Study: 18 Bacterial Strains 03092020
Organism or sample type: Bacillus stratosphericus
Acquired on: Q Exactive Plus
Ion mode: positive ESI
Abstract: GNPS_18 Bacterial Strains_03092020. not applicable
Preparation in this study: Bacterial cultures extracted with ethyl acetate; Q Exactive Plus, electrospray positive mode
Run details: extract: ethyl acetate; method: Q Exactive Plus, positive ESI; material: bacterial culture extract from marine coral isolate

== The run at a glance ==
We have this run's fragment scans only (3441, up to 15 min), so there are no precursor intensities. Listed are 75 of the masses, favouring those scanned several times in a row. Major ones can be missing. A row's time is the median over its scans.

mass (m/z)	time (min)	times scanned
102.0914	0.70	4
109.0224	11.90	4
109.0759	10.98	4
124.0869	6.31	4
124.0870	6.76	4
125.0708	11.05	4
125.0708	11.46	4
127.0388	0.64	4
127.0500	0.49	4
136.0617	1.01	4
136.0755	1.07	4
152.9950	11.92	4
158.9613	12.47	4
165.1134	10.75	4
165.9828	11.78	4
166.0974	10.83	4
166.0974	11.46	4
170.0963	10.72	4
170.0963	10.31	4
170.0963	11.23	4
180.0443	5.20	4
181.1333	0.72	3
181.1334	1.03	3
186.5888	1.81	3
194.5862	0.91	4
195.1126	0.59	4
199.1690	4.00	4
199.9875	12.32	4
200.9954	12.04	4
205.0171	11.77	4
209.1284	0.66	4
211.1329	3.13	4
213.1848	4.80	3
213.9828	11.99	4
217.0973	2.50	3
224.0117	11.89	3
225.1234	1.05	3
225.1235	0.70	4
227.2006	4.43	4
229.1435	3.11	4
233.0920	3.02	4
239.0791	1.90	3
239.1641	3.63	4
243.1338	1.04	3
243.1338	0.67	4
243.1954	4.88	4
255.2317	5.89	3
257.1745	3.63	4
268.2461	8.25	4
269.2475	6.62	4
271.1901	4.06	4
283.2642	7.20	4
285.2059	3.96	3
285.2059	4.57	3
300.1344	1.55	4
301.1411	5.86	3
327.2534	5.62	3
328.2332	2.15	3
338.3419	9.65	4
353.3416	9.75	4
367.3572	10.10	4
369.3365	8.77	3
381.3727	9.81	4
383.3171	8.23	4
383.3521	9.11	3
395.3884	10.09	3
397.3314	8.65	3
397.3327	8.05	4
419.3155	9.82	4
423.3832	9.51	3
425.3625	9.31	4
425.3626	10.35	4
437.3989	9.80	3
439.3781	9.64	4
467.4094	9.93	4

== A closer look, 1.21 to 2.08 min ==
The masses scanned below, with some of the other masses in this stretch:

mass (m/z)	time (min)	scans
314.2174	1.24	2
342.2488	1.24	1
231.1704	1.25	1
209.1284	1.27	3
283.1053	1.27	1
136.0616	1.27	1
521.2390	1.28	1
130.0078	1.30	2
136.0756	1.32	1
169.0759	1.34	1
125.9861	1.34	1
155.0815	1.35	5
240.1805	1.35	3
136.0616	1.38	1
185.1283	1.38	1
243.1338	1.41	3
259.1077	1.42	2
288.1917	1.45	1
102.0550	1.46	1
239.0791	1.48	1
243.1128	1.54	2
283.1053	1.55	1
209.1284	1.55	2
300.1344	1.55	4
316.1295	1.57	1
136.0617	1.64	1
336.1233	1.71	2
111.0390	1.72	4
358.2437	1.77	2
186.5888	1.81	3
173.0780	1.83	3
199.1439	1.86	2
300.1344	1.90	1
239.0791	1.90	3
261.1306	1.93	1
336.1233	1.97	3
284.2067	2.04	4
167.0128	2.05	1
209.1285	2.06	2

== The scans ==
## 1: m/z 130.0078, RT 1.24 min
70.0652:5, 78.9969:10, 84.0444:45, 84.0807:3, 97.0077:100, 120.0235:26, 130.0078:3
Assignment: Probably not a sample metabolite as such: aluminium adduct ion, AlC3H5NO3+.

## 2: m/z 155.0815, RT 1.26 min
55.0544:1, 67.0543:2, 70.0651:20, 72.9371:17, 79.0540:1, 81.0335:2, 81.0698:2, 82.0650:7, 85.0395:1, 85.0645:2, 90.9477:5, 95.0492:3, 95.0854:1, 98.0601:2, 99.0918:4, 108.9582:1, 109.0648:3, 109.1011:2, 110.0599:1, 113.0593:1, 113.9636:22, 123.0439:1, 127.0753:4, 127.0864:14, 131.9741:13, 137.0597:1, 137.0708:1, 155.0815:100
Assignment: Composition C7H11N2O2+; not identified further.

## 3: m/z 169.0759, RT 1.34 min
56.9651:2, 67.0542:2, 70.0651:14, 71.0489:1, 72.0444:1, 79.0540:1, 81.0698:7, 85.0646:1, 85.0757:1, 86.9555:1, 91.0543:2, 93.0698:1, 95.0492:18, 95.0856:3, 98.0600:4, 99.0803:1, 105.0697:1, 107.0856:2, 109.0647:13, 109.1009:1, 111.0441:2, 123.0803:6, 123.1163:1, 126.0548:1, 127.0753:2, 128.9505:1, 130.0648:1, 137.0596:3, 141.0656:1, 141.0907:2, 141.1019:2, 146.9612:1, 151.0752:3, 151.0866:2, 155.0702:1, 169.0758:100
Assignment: Ion formula probably C11H9N2+. This spectrum alone may not be enough to confirm it.

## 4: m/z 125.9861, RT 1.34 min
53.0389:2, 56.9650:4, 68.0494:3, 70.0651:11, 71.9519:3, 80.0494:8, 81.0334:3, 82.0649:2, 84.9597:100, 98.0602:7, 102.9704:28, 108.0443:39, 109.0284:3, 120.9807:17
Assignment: Probably not a sample metabolite as such: calcium adduct ion, CaC3H4NO2+.

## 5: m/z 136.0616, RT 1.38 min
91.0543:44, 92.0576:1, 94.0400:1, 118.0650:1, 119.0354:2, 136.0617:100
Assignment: Composition C5H6N5+; not identified further.

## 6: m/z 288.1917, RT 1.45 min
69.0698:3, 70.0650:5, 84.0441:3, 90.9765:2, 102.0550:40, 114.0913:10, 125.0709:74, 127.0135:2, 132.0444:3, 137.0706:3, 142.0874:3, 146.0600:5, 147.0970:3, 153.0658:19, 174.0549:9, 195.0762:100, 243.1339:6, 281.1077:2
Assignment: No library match. No formula scored well. Low-mass fragments fit 125.0709 C6H9N2O+, 114.0913 C6H12NO+, 102.0550 C4H8NO2+, 70.0650 C4H8N+.

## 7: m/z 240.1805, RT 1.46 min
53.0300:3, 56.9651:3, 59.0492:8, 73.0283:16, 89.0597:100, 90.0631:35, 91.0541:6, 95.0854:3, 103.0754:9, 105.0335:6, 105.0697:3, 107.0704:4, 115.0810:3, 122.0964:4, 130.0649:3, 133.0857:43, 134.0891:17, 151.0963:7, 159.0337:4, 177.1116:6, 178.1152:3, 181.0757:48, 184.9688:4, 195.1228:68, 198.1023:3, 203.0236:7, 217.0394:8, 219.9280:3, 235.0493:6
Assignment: Ion formula probably C10H26NO5+.
Candidates for C10H22O5 [M+NH4]+, with the chance of each: 44% 3,6,9,12-Tetraoxatetradecan-1-ol, CCOCCOCCOCCOCCO; 56% something else
Fragment ions: 195.1228 C8H19O5+ (loss of C2H7N); 177.1116 C8H17O4+; 151.0963 C6H15O4+ (loss of C4H11NO); 107.0704 C4H11O3+; 103.0754 C5H11O2+; 91.0541 C7H7+; 89.0597 C4H9O2+; 73.0283 C3H5O2+; 59.0492 C3H7O+

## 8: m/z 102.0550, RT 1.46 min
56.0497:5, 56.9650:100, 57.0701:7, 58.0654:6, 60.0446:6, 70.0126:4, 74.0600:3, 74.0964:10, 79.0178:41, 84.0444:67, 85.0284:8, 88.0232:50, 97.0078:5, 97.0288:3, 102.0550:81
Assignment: Composition C4H8NO2+; not identified further. Possibly formed in the source.

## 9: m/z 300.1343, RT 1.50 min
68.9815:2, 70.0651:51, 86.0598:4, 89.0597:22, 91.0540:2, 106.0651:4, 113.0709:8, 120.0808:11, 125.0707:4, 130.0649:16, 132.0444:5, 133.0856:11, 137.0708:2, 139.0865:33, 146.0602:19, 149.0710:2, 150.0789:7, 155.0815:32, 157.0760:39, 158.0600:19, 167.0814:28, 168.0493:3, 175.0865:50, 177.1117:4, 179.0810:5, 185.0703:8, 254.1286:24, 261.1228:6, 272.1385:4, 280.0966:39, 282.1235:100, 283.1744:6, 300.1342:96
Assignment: Tentatively O=C1C2CC3(O)c4ccccc4NC3N2C(=O)C2CCCN12 or a related isomer (C16H17N3O3, [M+H]+). Likely class: Indoles and derivatives.
Fragment ions: 300.1342 precursor; 282.1235 C16H16N3O2+ (loss of H2O); 272.1385 C15H18N3O2+ (loss of CO); 261.1228 C14H17N2O3+ (loss of C2HN); 254.1286 C15H16N3O+ (loss of CH2O2); 185.0703 C11H9N2O+; 179.0810 C9H11N2O2+; 175.0865 C10H11N2O+; 167.0814 C8H11N2O2+; 158.0600 C10H8NO+; 157.0760 C10H9N2+; 155.0815 C7H11N2O2+; 146.0602 C9H8NO+; 139.0865 C7H11N2O+; 132.0444 C8H6NO+; 130.0649 C9H8N+; 120.0808 C8H10N+; 113.0709 C5H9N2O+; 86.0598 C4H8NO+; 70.0651 C4H8N+

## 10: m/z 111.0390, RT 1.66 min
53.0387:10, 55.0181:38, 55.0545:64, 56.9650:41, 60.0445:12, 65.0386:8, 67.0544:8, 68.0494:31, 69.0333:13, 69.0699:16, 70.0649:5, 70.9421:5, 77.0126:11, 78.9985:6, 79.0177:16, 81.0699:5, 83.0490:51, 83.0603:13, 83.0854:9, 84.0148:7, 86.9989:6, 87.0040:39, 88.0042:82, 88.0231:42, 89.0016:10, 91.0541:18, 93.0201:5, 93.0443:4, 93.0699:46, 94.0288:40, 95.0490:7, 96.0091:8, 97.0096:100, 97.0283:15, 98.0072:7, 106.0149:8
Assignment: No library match. No formula scored well. Low-mass fragments fit 60.0445 C2H6NO+.

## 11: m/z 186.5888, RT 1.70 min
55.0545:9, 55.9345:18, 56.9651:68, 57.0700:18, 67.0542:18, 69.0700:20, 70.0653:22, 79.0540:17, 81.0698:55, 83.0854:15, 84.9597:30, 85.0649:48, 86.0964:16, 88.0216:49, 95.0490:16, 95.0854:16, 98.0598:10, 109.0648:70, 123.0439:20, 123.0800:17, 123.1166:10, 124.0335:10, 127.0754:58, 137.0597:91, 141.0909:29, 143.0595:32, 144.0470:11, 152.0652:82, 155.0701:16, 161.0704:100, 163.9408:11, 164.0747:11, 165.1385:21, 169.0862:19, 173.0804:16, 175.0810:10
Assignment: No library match. No formula scored well.

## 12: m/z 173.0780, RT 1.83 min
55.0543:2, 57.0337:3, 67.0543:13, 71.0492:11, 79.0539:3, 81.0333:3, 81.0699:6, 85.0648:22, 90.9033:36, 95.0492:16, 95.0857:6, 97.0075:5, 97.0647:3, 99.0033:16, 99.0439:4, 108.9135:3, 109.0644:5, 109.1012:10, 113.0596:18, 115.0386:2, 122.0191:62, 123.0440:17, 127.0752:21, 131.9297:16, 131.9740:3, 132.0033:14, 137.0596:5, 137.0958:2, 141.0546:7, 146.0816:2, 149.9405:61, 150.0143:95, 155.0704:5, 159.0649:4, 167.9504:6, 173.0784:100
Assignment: Ion formula probably C6H14NaO4+. This spectrum alone may not be enough to confirm it. Some main peaks are unassigned, so the spectrum may be mixed.

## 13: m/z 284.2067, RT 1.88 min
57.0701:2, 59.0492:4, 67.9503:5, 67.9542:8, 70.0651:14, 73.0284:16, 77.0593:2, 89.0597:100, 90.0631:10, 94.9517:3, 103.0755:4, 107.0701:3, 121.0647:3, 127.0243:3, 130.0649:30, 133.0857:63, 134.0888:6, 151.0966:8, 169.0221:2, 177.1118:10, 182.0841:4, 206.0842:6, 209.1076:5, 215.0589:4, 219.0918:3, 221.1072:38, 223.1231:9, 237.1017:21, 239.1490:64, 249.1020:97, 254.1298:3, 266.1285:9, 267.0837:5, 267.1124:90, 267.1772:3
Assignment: Composition C12H30NO6+; not identified further. A better scan would help confirm this.

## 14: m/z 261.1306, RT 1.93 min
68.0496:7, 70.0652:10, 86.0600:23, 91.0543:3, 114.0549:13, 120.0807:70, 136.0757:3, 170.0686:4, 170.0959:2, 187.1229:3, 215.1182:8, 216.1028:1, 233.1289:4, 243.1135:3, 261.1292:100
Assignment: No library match. No formula scored well. Low-mass fragments fit 120.0807 C8H10N+, 114.0549 C5H8NO2+, 86.0600 C4H8NO+, 70.0652 C4H8N+, 68.0496 C4H6N+. Often a marker: 120.0807 (phenylalanine immonium); isomers are possible.

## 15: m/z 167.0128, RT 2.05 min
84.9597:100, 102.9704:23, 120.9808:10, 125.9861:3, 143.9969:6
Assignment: Likely inorganic or metal-containing ion.

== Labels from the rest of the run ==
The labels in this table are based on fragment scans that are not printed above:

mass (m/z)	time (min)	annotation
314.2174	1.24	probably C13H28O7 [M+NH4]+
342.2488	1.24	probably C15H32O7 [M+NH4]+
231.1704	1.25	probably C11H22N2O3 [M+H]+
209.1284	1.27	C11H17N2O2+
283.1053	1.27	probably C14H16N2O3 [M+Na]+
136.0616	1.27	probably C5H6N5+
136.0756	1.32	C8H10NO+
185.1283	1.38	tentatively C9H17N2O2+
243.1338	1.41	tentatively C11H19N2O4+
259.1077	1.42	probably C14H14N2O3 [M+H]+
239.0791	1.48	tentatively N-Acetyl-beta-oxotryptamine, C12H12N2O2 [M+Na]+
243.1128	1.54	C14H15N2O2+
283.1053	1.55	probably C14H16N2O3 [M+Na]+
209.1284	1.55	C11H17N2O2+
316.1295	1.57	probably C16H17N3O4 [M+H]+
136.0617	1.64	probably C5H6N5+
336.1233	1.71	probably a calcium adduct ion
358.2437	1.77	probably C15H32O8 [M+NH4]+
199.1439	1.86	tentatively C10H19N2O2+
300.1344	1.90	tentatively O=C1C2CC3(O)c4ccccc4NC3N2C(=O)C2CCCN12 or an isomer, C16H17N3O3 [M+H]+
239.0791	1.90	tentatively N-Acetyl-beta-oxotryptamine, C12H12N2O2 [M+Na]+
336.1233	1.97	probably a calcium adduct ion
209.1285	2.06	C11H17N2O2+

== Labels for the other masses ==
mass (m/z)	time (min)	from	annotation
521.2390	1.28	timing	probably [2M+H]+ of the molecule that gives 283.1053 (C14H16N2O3)
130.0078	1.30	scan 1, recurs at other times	probably an aluminium adduct ion (perhaps background, or a peak's tail)
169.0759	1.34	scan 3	tentatively C11H9N2+
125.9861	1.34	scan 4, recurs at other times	probably a calcium adduct ion (perhaps background, or a peak's tail)
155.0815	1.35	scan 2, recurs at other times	probably C7H11N2O2+ (perhaps background, or a peak's tail)
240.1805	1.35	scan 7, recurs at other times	tentatively C10H26NO5+ (perhaps background, or a peak's tail)
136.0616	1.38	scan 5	probably C5H6N5+
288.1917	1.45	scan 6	unknown
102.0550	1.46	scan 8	probably C4H8NO2+
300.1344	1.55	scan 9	tentatively O=C1C2CC3(O)c4ccccc4NC3N2C(=O)C2CCCN12 or an isomer, C16H17N3O3 [M+H]+
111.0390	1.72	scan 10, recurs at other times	unknown (perhaps background, or a peak's tail)
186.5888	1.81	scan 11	unknown
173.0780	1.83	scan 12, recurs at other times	tentatively C6H14NaO4+ (the spectrum may be mixed) (perhaps background, or a peak's tail)
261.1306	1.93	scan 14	unknown
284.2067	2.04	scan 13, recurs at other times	probably C12H30NO6+ (perhaps background, or a peak's tail)
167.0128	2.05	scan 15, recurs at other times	probably an inorganic or metal-containing ion (perhaps background, or a peak's tail)

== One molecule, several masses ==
- At 1.27 min, 2 masses probably come from one molecule, C14H16N2O3: 283.1053 [M+Na]+ and 521.2390 [2M+H]+.